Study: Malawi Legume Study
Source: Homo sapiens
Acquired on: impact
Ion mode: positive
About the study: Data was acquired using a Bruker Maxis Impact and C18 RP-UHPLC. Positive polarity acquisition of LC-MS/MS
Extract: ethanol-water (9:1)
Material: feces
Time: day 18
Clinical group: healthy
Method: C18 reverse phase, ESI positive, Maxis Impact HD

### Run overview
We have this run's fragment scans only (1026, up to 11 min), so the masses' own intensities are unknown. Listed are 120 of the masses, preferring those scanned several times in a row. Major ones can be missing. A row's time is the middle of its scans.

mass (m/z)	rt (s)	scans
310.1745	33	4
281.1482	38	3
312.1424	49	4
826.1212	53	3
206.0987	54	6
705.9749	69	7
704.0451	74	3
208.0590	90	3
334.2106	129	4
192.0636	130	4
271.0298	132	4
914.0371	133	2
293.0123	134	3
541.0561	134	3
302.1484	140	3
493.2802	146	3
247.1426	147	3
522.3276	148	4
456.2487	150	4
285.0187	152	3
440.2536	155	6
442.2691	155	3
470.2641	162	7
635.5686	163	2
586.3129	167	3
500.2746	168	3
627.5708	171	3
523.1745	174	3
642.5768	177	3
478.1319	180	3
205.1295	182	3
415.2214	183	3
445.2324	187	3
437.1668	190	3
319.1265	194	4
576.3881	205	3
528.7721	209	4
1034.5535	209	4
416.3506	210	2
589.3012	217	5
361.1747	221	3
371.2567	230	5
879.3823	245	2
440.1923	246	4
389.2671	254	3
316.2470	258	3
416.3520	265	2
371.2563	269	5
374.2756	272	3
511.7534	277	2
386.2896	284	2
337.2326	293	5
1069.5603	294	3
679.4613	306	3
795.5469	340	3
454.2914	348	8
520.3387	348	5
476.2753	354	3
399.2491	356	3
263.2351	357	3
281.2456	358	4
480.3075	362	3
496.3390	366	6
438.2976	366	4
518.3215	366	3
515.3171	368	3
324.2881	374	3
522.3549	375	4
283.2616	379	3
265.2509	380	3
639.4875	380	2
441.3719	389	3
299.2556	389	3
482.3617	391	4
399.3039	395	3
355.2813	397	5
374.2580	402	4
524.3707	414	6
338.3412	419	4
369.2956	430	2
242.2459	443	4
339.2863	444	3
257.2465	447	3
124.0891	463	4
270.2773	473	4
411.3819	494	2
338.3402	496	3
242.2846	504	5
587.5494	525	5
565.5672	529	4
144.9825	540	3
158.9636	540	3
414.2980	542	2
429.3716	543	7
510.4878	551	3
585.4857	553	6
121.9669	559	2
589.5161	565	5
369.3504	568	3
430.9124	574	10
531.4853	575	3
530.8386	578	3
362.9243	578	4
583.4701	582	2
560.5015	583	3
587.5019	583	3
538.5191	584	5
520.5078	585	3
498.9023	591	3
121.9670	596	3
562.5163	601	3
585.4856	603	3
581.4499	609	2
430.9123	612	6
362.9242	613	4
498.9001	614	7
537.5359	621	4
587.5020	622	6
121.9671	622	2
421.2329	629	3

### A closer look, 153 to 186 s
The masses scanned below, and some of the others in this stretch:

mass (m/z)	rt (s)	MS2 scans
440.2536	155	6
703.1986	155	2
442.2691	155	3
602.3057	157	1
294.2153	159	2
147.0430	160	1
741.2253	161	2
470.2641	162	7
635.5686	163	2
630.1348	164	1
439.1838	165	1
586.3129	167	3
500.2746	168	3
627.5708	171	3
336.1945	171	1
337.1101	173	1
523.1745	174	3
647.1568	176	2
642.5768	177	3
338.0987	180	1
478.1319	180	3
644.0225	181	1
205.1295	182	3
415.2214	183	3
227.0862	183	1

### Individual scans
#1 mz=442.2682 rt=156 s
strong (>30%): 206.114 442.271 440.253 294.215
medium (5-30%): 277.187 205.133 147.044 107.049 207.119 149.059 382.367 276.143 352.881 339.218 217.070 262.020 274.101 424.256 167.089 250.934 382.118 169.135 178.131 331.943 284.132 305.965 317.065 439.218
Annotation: Ion formula probably C25H36N3O4+. A better scan would help confirm this. Estimated probability 0.79.

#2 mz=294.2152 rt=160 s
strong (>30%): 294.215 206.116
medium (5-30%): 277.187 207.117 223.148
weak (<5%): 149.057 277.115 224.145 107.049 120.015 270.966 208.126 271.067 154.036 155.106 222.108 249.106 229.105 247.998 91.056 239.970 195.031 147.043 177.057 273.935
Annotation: Ion formula probably C16H28N3O2+. A better scan would help confirm this. Estimated probability 0.58.

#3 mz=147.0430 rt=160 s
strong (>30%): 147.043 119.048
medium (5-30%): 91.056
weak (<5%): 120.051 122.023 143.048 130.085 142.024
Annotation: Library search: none. Candidate ion formulas, none certain: C9H7O2+, score 0.73. Precursor loses CO to 119.048.

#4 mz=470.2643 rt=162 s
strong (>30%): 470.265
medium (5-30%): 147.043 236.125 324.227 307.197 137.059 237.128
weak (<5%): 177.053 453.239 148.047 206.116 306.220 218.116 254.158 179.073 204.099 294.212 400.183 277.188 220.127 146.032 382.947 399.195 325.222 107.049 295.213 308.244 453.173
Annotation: Peaks explained: 324.227 C17H30N3O3+, 236.125 C8H18N3O5+, 147.043 C9H7O2+. Likely formula C26H35N3O5 ([M+H]+, ion C26H36N3O5+). Estimated probability 0.92.

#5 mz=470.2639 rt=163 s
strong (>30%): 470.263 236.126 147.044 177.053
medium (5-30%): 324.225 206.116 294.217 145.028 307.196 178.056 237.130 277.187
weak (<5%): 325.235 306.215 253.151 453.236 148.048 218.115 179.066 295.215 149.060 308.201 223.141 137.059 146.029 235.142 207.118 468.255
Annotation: Likely formula C26H35N3O5 ([M+H]+, ion C26H36N3O5+). Estimated probability 0.98. Likely class: Cinnamic acids and derivatives.

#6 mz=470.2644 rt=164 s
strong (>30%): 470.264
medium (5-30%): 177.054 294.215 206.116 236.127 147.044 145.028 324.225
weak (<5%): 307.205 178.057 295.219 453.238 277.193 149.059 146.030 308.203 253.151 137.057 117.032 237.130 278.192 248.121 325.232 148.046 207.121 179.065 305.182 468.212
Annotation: Likely formula C26H35N3O5 ([M+H]+, ion C26H36N3O5+). Estimated probability 0.99. Likely class: Cinnamic acids and derivatives.

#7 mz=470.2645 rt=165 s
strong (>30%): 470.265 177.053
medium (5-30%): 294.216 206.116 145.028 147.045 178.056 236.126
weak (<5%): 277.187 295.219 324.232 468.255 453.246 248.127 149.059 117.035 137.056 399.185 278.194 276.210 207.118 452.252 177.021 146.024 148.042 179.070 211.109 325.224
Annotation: The ion is C26H36N3O5+. Estimated probability 0.99. Likely class: Cinnamic acids and derivatives.

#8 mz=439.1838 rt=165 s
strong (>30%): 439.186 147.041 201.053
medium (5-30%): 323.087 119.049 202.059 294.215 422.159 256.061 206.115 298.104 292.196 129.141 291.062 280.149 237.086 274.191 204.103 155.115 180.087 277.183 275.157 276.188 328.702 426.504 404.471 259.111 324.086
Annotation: Ion formula probably C24H27N2O6+. A better scan would help confirm this. Estimated probability 0.68.

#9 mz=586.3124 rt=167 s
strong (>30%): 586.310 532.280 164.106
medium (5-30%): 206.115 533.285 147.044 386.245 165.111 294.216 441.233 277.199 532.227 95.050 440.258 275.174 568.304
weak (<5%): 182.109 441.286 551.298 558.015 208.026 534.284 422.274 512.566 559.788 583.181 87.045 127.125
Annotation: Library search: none. Candidate ion formulas, none certain: C31H44N3O8+, score 0.16. Precursor loses 3 H2O to 532.280. Small ions: 95.050 C6H7O+, 87.045 C4H7O2+.

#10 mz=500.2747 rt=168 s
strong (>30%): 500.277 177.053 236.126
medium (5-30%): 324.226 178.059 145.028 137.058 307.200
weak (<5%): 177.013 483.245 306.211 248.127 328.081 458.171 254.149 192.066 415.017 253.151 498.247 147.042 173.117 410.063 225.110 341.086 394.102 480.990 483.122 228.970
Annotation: Likely formula C27H37N3O6 ([M+H]+, ion C27H38N3O6+). Estimated probability 0.95.
Candidates for C27H37N3O6 [M+H]+, with the chance of each:
- COc1cc(C=CC(=O)NCCCCNCCCNC(=O)CCc2ccc(O)c(OC)c2)ccc1O (in silico) 9%
- COc1cc(C=CC(=O)N(CCCCN)CCCNC(=O)CCc2ccc(O)c(OC)c2)ccc1O (in silico) 5%
- not listed 86%

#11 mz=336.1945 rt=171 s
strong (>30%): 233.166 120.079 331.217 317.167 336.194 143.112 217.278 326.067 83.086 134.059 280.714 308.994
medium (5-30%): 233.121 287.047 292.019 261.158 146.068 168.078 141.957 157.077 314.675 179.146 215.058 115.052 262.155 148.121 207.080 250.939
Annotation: Ion formula probably C17H26N3O4+. A better scan would help confirm this. Some main peaks are unassigned, so the spectrum may be mixed.

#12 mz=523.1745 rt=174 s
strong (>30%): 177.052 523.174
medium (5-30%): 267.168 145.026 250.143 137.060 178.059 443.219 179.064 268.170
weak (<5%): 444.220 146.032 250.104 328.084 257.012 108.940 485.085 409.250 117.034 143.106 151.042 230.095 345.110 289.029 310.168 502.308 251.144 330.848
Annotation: Likely formula C24H30N2O9S ([M+H]+, ion C24H31N2O9S+). Estimated probability 0.94. Likely class: Cinnamic acids and derivatives.
Candidates for C24H30N2O9S [M+H]+, with the chance of each:
- COc1cc(CCC(=O)NCCCCNC(=O)C=Cc2ccc(OS(=O)(=O)O)c(OC)c2)ccc1O (in silico) 18%
- not listed 82%

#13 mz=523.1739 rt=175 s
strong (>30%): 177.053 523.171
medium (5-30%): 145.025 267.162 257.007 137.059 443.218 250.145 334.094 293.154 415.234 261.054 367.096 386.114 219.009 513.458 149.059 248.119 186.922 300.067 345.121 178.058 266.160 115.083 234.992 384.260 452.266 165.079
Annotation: The ion is C24H31N2O9S+. A better scan would help confirm this.

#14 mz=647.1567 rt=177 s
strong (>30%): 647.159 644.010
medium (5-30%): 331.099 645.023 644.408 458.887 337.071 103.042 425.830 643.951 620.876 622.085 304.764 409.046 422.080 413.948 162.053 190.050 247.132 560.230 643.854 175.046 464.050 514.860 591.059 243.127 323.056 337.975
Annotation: Ion formula probably C28H32NaO16+.

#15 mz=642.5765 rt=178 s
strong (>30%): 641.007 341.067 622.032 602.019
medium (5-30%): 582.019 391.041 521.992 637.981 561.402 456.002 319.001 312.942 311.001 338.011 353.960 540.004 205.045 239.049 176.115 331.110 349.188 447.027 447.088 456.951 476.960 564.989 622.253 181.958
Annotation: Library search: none. No formula scored well.

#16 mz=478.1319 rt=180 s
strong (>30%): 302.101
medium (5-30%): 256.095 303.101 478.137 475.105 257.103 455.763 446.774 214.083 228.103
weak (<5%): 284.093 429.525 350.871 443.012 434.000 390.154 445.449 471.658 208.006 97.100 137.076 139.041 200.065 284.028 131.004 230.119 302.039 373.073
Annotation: Ion formula probably C22H24NO11+. A better scan would help confirm this. Estimated probability 0.84.

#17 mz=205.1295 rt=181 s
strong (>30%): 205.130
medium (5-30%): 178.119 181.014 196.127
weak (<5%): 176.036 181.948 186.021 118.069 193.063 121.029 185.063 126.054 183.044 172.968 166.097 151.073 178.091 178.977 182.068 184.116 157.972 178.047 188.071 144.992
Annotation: Ion formula probably C10H18N2NaO+. A better scan would help confirm this.

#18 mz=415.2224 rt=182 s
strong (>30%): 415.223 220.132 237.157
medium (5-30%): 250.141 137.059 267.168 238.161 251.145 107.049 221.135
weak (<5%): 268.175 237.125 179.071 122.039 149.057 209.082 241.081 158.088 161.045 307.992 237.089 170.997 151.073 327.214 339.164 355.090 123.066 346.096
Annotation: Likely formula C23H30N2O5 ([M+H]+, ion C23H31N2O5+). Estimated probability 0.96. Likely class: Phenols.
Candidates for C23H30N2O5 [M+H]+, with the chance of each:
- COc1cc(CCC(=O)NCCCCNC(=O)CCc2ccc(O)cc2)ccc1O (in silico) 20%
- not listed 80%

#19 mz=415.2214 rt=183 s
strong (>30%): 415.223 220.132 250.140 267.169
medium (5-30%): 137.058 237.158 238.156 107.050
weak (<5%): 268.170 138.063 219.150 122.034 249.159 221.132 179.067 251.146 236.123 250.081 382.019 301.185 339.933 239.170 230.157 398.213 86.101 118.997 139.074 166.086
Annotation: Likely formula C23H30N2O5 ([M+H]+, ion C23H31N2O5+). Estimated probability 0.97. Likely class: Phenols.
Candidates for C23H30N2O5 [M+H]+, with the chance of each:
- COc1cc(CCC(=O)NCCCCNC(=O)CCc2ccc(O)cc2)ccc1O (in silico) 20%
- not listed 80%

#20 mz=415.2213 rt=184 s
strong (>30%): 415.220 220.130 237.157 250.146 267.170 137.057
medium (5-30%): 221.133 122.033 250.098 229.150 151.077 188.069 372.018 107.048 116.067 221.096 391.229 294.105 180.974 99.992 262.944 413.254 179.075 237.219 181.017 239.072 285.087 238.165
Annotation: Likely formula C23H30N2O5 ([M+H]+, ion C23H31N2O5+). Estimated probability 0.91. Likely class: Phenols. A better scan would help confirm this.
Candidates for C23H30N2O5 [M+H]+, with the chance of each:
- COc1cc(CCC(=O)NCCCCNC(=O)CCc2ccc(O)cc2)ccc1O (in silico) 18%
- not listed 82%

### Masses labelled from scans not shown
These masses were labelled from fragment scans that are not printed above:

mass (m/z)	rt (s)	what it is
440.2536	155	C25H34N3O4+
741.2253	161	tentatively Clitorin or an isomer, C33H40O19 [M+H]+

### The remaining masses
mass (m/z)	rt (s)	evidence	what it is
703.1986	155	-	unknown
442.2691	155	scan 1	tentatively C25H36N3O4+
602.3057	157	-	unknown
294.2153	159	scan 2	tentatively C16H28N3O2+
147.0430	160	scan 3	unknown
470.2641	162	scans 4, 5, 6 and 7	probably C26H35N3O5 [M+H]+
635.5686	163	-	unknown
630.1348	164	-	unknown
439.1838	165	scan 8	tentatively C24H27N2O6+
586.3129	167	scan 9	unknown
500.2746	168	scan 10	probably C27H37N3O6 [M+H]+
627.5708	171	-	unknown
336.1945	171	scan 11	tentatively C17H26N3O4+ (the spectrum may be mixed)
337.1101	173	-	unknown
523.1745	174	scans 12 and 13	probably C24H30N2O9S [M+H]+
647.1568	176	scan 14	tentatively C28H32NaO16+
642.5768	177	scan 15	unknown
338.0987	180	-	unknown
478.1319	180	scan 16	tentatively C22H24NO11+
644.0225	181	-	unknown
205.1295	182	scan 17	tentatively C10H18N2NaO+
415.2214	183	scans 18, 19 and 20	probably C23H30N2O5 [M+H]+
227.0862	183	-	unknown